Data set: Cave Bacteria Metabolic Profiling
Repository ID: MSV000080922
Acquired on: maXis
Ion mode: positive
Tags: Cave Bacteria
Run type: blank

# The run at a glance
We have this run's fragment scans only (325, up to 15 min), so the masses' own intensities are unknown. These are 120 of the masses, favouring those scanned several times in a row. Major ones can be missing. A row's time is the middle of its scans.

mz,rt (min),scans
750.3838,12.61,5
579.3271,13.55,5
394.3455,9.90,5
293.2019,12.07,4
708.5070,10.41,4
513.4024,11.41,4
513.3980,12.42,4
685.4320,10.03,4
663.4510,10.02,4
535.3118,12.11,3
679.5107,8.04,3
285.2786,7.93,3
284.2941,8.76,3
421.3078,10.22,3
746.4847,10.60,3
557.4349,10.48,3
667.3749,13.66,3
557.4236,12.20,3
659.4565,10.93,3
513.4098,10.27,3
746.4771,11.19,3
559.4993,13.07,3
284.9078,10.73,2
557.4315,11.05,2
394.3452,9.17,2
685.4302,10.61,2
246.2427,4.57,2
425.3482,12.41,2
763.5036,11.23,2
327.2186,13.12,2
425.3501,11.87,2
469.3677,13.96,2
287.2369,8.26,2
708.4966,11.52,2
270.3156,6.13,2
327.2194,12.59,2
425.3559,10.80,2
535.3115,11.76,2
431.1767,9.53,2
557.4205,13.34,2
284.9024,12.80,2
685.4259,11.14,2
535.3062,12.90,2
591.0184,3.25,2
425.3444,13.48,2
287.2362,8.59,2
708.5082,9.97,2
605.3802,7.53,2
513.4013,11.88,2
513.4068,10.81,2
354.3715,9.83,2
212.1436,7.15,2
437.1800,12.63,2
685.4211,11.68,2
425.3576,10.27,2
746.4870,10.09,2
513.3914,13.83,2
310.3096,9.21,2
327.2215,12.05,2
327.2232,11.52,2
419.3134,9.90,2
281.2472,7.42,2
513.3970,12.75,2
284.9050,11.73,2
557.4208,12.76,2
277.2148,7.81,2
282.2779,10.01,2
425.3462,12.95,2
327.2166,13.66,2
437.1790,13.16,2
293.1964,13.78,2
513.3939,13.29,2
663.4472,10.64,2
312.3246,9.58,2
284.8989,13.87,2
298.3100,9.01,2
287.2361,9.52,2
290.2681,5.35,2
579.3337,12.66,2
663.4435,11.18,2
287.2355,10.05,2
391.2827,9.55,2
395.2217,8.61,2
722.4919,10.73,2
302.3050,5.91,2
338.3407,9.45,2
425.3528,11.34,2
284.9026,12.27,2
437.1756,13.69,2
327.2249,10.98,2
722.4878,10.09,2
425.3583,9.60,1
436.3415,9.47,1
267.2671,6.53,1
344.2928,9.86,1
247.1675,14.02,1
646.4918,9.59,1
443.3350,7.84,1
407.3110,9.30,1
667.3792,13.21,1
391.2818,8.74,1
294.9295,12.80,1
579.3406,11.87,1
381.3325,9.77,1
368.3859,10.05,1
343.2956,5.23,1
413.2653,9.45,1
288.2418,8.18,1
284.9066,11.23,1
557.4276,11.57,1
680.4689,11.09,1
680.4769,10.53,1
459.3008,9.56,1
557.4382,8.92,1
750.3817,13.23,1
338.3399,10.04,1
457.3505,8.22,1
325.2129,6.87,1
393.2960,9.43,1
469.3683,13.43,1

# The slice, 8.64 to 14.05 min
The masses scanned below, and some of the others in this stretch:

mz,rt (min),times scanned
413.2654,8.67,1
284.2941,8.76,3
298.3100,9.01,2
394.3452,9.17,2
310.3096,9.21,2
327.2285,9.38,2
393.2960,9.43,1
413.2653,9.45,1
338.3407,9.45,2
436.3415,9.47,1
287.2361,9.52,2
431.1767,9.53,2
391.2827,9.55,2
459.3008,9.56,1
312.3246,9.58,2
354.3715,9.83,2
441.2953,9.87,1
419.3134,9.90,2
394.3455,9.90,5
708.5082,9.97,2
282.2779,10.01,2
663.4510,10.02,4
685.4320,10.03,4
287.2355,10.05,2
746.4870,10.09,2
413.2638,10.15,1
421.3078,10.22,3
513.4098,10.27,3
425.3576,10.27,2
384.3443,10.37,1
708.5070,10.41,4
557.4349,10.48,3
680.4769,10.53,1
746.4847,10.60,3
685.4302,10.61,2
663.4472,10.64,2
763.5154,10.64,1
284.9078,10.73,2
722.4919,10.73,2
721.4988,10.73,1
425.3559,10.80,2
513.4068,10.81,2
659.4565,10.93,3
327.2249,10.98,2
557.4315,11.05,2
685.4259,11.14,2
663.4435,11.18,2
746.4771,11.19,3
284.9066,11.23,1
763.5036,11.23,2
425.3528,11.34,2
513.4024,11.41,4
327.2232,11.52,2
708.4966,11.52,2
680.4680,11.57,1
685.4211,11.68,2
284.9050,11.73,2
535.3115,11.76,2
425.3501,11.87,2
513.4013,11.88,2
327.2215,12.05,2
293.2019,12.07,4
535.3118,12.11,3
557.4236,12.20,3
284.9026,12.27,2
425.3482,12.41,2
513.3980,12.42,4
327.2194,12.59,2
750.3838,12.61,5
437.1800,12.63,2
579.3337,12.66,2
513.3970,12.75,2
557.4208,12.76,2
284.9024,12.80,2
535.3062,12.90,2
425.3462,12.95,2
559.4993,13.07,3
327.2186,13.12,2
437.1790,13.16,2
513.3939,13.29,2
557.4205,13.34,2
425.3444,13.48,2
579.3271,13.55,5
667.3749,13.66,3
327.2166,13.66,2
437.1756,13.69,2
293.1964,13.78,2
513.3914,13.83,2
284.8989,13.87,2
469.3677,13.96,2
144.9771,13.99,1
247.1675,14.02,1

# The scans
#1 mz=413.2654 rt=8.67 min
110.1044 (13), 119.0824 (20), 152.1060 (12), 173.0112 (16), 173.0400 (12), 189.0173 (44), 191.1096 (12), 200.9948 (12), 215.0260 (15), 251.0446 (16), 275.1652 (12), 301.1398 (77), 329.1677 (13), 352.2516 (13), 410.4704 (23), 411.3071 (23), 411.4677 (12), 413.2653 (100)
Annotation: Best ion formula, uncertain: C24H38NaO4+.

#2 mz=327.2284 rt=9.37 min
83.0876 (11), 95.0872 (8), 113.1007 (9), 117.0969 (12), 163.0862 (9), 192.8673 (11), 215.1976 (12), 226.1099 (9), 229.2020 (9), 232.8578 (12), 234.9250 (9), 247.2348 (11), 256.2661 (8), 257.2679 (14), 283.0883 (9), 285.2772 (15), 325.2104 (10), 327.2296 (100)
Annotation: Best ion formula, uncertain: C20H32NaO2+. This ion alone may not settle the call.

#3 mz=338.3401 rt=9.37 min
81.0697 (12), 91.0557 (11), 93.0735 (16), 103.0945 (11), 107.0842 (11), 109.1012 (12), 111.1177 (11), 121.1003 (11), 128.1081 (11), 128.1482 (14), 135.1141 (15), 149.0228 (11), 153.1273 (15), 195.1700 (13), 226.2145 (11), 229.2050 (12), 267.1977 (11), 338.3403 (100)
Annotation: Best ion formula, uncertain: C22H44NO+. A better scan would help confirm this.

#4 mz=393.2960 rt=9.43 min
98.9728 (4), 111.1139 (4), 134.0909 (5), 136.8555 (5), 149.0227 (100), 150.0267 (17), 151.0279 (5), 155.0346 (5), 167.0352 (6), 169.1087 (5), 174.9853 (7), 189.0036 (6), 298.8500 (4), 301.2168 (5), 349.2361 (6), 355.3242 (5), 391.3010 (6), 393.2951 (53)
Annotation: Best ion formula, uncertain: C22H42NaO4+. A better scan would help confirm this.

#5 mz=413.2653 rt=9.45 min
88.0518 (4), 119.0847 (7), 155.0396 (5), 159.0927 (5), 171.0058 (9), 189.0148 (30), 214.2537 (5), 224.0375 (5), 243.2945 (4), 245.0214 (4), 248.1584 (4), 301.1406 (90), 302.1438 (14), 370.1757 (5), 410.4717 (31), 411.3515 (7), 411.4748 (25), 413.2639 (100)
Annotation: Tentatively Diisooctyl phthalate, CC(C)CCCCCOC(=O)c1ccccc1C(=O)OCCCCCC(C)C or a related isomer (C24H38O4, [M+Na]+).
Peak assignments:
  189.0148 C8H6NaO4+
  301.1406 C16H22NaO4+
  413.2639 precursor

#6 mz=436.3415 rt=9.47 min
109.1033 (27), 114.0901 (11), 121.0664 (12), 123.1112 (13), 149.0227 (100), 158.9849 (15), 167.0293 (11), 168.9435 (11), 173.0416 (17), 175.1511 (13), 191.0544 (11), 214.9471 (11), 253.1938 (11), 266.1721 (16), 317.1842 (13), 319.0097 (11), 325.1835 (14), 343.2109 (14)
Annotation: Best ion formula, uncertain: C26H46NO4+. Some main peaks are unassigned, so the spectrum may be mixed.

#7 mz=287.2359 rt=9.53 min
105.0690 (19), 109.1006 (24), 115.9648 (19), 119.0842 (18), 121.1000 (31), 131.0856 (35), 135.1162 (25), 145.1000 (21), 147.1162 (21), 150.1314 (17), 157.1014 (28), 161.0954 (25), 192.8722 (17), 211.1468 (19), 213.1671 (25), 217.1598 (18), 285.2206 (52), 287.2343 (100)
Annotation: C20H31O+; most likely C20H30O as [M+H]+. No structure assigned.
Peak assignments:
  105.0690 C8H9+
  109.1006 C8H13+
  119.0842 C9H11+
  121.1000 C9H13+
  131.0856 C10H11+
  135.1162 C10H15+
  145.1000 C11H13+
  147.1162 C11H15+
  157.1014 C12H13+
  161.0954 C11H13O+
  217.1598 C15H21O+ loss of C5H10
  287.2343 precursor

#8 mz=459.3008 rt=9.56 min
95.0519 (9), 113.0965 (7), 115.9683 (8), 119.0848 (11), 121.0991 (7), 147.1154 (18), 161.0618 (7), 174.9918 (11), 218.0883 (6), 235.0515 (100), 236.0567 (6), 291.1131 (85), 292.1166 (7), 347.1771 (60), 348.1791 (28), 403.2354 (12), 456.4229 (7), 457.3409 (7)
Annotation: C28H44O3P+; most likely C28H43O3P as [M+H]+. No structure assigned.
Peak assignments:
  119.0848 C9H11+
  147.1154 C11H15+
  235.0515 C12H12O3P+
  291.1131 C16H20O3P+
  347.1771 C20H28O3P+
  403.2354 C24H36O3P+ loss of C4H8
Ranked candidates for C28H43O3P [M+H]+:
  bis(2,4-ditert-butylphenyl) hydrogen phosphite, CC(C)(C)c1ccc(OP(O)Oc2ccc(C(C)(C)C)cc2C(C)(C)C)c(C(C)(C)C)c1 49%
  bis(3,5-ditert-butylphenyl) hydrogen phosphite, CC(C)(C)c1cc(OP(O)Oc2cc(C(C)(C)C)cc(C(C)(C)C)c2)cc(C(C)(C)C)c1 3%
  bis(3,4-ditert-butylphenyl) hydrogen phosphite, CC(C)(C)c1ccc(OP(O)Oc2ccc(C(C)(C)C)c(C(C)(C)C)c2)cc1C(C)(C)C 3%
  none of these 45%

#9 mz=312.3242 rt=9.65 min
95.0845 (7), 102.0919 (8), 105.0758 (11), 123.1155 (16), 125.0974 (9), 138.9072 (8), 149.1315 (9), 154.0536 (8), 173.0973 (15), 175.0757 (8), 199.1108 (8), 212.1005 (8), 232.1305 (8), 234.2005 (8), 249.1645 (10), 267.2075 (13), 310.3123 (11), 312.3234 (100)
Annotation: Best ion formula, uncertain: C20H42NO+. A better scan would help confirm this.

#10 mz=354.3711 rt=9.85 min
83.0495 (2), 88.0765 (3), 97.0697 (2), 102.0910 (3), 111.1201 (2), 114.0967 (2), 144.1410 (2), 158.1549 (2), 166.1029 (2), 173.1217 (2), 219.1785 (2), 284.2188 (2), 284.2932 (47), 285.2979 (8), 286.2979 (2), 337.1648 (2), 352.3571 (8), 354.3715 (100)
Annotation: C23H48NO+; most likely C23H47NO as [M+H]+. No structure assigned.
Peak assignments:
  88.0765 C4H10NO+
  102.0910 C5H12NO+
  158.1549 C9H20NO+
  284.2932 C18H38NO+ loss of C5H10
  354.3715 precursor
Ranked candidates for C23H47NO [M+H]+:
  amylamine-C18:0, CCCCCCCCCCCCCCCCCC(=O)NCCCCC 11%
  N-(3-methylbutyl)octadecanamide, CCCCCCCCCCCCCCCCCC(=O)NCCC(C)C 8%
  none of these 81%

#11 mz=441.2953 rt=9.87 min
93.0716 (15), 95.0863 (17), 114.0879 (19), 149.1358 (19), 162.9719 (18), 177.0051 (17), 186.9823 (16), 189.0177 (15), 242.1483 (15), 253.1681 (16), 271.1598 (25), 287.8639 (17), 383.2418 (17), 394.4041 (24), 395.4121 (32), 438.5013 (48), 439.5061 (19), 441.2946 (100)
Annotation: Fragments with one fitting formula: 95.0863 C7H11+, 93.0716 C7H9+. Formula: undetermined. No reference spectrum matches.

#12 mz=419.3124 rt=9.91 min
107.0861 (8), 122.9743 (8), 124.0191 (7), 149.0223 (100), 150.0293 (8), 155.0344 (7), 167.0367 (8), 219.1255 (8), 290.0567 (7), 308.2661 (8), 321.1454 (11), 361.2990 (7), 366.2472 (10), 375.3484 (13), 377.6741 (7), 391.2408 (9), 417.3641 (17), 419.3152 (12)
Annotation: Best ion formula, uncertain: C26H43O4+. A better scan would help confirm this.
Peak assignments:
  107.0861 C8H11+
  149.0223 C8H5O3+
  155.0344 C7H7O4+
  419.3152 precursor

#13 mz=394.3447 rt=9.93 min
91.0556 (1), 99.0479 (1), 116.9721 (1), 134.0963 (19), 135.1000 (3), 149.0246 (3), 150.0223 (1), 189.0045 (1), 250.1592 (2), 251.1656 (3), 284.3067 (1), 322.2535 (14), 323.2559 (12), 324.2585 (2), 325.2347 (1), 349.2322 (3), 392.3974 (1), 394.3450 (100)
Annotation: Tentatively DODPA, CC(C)(C)CC(C)(C)c1ccc(Nc2ccc(C(C)(C)CC(C)(C)C)cc2)cc1 or a related isomer (C28H43N, [M+H]+). Class: Benzene and substituted derivatives.
Peak assignments:
  91.0556 C7H7+
  134.0963 C9H12N+
  322.2535 C23H32N+ loss of C5H12
  394.3450 precursor
Ranked candidates for C28H43N [M+H]+:
  DODPA, CC(C)(C)CC(C)(C)c1ccc(Nc2ccc(C(C)(C)CC(C)(C)C)cc2)cc1 43%
  none of these 57%

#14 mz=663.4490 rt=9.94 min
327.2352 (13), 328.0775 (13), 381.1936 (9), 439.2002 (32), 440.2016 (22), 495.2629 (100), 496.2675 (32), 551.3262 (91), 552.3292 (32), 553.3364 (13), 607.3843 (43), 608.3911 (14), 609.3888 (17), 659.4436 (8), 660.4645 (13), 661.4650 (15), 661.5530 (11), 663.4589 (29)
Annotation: [M+H]+ of C42H63O4P, probably Tris(2,4-di-tert-butylphenyl)phosphate, CC(C)(C)c1ccc(OP(=O)(Oc2ccc(C(C)(C)C)cc2C(C)(C)C)Oc2ccc(C(C)(C)C)cc2C(C)(C)C)c(C(C)(C)C)c1. Class: Organic phosphoric acids and derivatives. A better scan would help confirm this.
Peak assignments:
  439.2002 C26H32O4P+
  495.2629 C30H40O4P+
  551.3262 C34H48O4P+
  607.3843 C38H56O4P+ loss of C4H8
  663.4589 precursor
Ranked candidates for C42H63O4P [M+H]+:
  Tris(2,4-di-tert-butylphenyl)phosphate, CC(C)(C)c1ccc(OP(=O)(Oc2ccc(C(C)(C)C)cc2C(C)(C)C)Oc2ccc(C(C)(C)C)cc2C(C)(C)C)c(C(C)(C)C)c1 78%
  none of these 22%

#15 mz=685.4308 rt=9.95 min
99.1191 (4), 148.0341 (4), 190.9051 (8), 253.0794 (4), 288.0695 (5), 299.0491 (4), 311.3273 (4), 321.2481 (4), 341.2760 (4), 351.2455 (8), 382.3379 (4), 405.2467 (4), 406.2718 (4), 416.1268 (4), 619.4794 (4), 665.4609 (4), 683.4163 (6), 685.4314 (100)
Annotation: Elutes with scan 14, and together they fit one molecule, C42H63O4P, as [M+H]+ there and [M+Na]+ here. The ion is then C42H63NaO4P+.

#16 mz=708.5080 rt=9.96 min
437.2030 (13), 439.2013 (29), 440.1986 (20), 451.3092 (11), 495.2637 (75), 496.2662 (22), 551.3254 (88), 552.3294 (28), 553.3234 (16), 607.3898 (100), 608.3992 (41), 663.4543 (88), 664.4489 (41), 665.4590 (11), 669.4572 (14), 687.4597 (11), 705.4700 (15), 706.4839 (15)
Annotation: Losses from the precursor: C2H7N to 663.4543. Ranked ion formulas (unconfirmed): C40H70NO9+ 0.23. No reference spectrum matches.

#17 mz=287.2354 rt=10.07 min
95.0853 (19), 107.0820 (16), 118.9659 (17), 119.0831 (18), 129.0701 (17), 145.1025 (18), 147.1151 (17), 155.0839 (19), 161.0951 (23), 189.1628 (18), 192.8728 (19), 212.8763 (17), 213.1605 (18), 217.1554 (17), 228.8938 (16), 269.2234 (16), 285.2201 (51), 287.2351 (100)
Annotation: Best ion formula, uncertain: C20H31O+.

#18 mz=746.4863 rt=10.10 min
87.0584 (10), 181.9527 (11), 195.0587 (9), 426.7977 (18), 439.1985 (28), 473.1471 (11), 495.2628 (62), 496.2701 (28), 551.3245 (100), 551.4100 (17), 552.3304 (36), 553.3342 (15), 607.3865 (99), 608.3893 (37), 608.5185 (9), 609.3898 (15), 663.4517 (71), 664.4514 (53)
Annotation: Ranked ion formulas (unconfirmed): C39H74NO8P2+ 0.14. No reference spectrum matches.

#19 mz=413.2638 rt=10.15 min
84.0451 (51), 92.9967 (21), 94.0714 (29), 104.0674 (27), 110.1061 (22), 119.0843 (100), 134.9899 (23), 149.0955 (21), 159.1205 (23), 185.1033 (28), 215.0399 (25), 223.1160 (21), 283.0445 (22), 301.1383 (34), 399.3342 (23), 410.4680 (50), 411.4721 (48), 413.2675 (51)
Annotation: Best ion formula, uncertain: C24H38NaO4+. The call may need more than this one scan. Some main peaks are unassigned, so the spectrum may be mixed.

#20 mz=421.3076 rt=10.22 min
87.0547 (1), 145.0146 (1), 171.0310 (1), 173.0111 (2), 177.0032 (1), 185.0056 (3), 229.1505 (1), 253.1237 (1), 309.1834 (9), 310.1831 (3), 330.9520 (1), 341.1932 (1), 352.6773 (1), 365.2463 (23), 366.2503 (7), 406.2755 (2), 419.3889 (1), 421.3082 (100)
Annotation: Losses from the precursor: C4H8 to 365.2463. Fragments with one fitting formula: 87.0547 C3H7N2O+. Formula: undetermined. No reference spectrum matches.

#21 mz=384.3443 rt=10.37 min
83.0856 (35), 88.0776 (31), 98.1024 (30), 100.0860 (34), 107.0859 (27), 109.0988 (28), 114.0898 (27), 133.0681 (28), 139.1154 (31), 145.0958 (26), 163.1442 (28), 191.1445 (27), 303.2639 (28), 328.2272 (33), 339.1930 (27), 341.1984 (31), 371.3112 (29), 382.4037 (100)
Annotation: Fragments with one fitting formula: 145.0958 C6H13N2O2+, 88.0776 C4H10NO+, 83.0856 C6H11+. Formula: undetermined. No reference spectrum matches.

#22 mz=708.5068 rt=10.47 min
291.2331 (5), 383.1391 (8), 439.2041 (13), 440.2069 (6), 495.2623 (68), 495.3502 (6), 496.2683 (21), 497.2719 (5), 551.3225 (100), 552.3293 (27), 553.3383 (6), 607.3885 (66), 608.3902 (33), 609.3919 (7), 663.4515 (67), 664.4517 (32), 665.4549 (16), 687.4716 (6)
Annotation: Losses from the precursor: C2H7N to 663.4515. Ranked ion formulas (unconfirmed): C40H70NO9+ 0.14. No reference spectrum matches.

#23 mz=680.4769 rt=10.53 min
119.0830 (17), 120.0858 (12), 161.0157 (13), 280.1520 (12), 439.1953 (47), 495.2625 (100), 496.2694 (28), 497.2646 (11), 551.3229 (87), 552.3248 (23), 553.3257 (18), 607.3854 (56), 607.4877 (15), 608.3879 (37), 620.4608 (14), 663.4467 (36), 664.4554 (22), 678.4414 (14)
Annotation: Best ion formula, uncertain: C42H67NO4P+. A better scan would help confirm this.
Peak assignments:
  495.2625 C30H40O4P+
  551.3229 C34H48O4P+
  607.3854 C38H56O4P+ loss of C4H11N
  608.3879 C37H55NO4P+ loss of C5H12
  663.4467 C42H64O4P+ loss of NH3
  664.4554 C41H63NO4P+ loss of CH4

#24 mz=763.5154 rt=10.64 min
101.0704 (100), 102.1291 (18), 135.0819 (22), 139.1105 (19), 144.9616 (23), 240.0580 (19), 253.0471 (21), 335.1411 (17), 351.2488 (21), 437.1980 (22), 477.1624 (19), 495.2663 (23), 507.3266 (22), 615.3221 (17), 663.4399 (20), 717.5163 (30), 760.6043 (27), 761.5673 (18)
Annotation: Losses from the precursor: CH2O2 to 717.5163. Fragments with one fitting formula: 102.1291 C6H16N+, 101.0704 C4H9N2O+. Formula: undetermined. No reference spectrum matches.

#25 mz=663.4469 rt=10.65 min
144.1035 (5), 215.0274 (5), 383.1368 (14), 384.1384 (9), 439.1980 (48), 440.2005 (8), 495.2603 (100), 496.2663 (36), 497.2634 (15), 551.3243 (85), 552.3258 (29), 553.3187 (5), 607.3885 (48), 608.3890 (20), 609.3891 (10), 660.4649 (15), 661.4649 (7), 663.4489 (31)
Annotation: Best ion formula, uncertain: C42H64O4P+. A better scan would help confirm this. Some main peaks are unassigned, so the spectrum may be mixed.

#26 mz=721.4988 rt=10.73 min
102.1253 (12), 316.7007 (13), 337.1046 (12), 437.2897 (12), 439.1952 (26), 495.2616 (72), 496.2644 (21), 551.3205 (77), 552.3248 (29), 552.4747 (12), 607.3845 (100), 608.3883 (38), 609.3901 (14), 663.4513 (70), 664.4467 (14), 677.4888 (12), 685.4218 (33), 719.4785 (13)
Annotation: Ranked ion formulas (unconfirmed): C40H69N2O9+ 0.16. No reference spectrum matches.

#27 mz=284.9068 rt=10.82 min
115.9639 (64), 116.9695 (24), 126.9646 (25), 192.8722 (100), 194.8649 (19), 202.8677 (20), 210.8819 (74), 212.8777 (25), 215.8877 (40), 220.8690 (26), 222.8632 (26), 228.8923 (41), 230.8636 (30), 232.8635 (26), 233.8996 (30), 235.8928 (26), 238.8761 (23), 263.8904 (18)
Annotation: Likely inorganic or metal-containing ion. A better scan would help confirm this.

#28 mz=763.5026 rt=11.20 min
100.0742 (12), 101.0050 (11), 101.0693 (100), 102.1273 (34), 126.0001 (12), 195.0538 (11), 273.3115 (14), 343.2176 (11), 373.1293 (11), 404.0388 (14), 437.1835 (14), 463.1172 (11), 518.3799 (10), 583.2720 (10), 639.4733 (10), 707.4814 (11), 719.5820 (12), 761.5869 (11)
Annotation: Fragments with one fitting formula: 102.1273 C6H16N+, 101.0693 C4H9N2O+. Formula: undetermined. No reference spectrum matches.

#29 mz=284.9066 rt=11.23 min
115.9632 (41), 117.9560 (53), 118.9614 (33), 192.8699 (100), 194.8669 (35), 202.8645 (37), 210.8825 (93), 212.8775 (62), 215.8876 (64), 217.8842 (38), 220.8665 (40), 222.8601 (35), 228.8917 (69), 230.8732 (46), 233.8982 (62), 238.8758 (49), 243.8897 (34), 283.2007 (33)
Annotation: Likely inorganic or metal-containing ion. A better scan would help confirm this.

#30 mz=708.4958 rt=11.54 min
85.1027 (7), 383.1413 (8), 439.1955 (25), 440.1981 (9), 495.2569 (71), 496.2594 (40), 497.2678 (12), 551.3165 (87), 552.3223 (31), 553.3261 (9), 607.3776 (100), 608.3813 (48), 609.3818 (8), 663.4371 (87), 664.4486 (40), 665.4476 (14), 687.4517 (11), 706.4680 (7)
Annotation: Losses from the precursor: C2H7N to 663.4371. Fragments with one fitting formula: 85.1027 C6H13+. Formula: undetermined. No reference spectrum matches.

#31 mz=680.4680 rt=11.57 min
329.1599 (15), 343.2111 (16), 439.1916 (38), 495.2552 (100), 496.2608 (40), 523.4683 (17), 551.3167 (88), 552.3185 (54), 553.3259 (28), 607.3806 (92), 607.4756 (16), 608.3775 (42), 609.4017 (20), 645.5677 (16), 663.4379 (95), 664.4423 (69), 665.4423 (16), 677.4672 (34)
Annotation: Losses from the precursor: NH3 to 663.4379. Ranked ion formulas (unconfirmed): C45H62NO4+ 0.26. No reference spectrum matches.

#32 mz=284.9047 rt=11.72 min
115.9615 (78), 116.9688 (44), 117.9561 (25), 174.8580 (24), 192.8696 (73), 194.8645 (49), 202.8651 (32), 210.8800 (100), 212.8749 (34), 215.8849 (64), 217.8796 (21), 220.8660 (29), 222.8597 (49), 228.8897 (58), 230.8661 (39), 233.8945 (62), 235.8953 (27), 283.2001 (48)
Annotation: Likely inorganic or metal-containing ion.

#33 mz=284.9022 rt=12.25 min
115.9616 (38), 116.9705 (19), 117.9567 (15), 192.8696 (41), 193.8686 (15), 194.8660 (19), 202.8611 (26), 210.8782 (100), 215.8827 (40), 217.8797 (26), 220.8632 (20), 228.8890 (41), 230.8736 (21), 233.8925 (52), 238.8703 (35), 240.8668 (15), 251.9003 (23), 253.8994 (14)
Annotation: Likely inorganic or metal-containing ion.

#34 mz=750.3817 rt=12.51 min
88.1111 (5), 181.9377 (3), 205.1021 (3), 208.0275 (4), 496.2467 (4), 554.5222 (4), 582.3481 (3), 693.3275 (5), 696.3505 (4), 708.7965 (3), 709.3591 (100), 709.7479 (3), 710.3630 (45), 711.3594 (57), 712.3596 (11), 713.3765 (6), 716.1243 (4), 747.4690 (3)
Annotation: Ranked ion formulas (unconfirmed): C49H52NO6+ 0.16. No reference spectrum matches.

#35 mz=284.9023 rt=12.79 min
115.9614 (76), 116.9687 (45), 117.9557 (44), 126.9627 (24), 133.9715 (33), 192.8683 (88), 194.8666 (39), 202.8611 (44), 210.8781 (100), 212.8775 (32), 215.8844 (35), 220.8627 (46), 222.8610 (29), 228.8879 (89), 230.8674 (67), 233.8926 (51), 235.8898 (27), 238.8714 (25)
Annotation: Likely inorganic or metal-containing ion.

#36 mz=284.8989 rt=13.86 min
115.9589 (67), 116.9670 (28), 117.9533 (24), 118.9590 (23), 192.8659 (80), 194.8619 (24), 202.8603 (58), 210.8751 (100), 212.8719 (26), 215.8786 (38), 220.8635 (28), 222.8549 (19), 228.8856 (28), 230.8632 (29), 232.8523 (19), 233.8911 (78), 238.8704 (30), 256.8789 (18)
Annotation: Likely inorganic or metal-containing ion.

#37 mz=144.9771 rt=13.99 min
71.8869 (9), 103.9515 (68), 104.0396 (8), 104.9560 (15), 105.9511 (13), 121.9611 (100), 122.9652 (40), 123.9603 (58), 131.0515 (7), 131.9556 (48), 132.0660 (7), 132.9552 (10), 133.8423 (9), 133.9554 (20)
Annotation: Likely inorganic or metal-containing ion.

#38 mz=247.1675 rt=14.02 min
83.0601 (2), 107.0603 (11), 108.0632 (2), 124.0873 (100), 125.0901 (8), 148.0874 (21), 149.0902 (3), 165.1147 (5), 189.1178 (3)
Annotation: Best ion formula, uncertain: C12H19N6+.
Peak assignments:
  107.0603 C6H7N2+
  124.0873 C6H10N3+
  148.0874 C8H10N3+ loss of C4H9N3
  165.1147 C8H13N4+ loss of C4H6N2

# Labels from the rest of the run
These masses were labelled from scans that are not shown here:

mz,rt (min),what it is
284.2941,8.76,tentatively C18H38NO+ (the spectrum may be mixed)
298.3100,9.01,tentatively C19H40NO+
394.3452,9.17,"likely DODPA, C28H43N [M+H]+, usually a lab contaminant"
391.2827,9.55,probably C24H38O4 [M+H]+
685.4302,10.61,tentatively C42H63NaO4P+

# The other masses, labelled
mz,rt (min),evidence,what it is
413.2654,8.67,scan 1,tentatively C24H38NaO4+
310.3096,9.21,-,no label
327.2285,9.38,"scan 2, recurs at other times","tentatively C20H32NaO2+ (perhaps background, or a peak's tail)"
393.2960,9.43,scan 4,tentatively C22H42NaO4+
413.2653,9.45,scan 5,"tentatively Diisooctyl phthalate or an isomer, C24H38O4 [M+Na]+, usually a lab contaminant"
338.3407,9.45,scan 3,tentatively C22H44NO+
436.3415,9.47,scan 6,tentatively C26H46NO4+ (the spectrum may be mixed)
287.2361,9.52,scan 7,probably C20H30O [M+H]+
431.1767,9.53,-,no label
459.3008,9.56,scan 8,probably C28H43O3P [M+H]+
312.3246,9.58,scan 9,tentatively C20H42NO+
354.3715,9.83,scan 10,probably C23H47NO [M+H]+
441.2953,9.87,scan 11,no label
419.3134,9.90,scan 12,tentatively C26H43O4+
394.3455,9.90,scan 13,"tentatively DODPA or an isomer, C28H43N [M+H]+, usually a lab contaminant"
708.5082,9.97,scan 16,no label
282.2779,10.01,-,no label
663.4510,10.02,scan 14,"likely Tris(2,4-di-tert-butylphenyl)phosphate, C42H63O4P [M+H]+, usually a lab contaminant"
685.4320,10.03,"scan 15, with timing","probably [M+Na]+ of the molecule that gives 663.4510 (likely Tris(2,4-di-tert-butylphenyl)phosphate), usually a lab contaminant"
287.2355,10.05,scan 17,tentatively C20H31O+
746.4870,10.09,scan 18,no label
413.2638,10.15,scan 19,tentatively C24H38NaO4+ (the spectrum may be mixed)
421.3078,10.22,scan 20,no label
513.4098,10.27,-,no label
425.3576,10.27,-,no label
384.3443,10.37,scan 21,no label
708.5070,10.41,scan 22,no label
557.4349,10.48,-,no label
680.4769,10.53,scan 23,tentatively C42H67NO4P+
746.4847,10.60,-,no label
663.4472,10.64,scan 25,tentatively C42H64O4P+ (the spectrum may be mixed)
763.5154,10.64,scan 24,no label
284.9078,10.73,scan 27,probably an inorganic or metal-containing ion
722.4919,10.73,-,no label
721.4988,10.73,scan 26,no label
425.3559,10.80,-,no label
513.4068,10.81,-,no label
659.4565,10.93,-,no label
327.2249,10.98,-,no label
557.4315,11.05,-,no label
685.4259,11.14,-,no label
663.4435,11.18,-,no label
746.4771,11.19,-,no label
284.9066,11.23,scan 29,probably an inorganic or metal-containing ion
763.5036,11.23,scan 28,no label
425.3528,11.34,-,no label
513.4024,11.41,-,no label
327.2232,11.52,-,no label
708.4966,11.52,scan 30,no label
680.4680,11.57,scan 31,no label
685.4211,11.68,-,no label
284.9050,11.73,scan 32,probably an inorganic or metal-containing ion
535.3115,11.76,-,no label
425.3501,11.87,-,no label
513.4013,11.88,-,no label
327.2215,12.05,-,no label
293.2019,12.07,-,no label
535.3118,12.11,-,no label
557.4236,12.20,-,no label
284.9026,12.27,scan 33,probably an inorganic or metal-containing ion
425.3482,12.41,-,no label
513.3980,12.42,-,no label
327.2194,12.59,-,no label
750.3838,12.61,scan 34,no label
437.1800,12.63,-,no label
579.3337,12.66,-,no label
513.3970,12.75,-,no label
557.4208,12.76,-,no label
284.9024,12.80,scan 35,probably an inorganic or metal-containing ion
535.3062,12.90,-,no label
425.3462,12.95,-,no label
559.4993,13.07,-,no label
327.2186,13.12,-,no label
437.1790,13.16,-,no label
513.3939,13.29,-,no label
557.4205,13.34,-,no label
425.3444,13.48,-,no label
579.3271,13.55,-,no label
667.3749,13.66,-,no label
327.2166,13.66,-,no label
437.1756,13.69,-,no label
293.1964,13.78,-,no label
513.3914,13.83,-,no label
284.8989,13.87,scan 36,probably an inorganic or metal-containing ion
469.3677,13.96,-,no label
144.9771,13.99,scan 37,probably an inorganic or metal-containing ion
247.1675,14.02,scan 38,tentatively C12H19N6+

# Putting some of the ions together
- At 10.02 min, 2 masses probably come from one molecule, likely Tris(2,4-di-tert-butylphenyl)phosphate (C42H63O4P), usually a lab contaminant: 663.4510 [M+H]+ and 685.4320 [M+Na]+.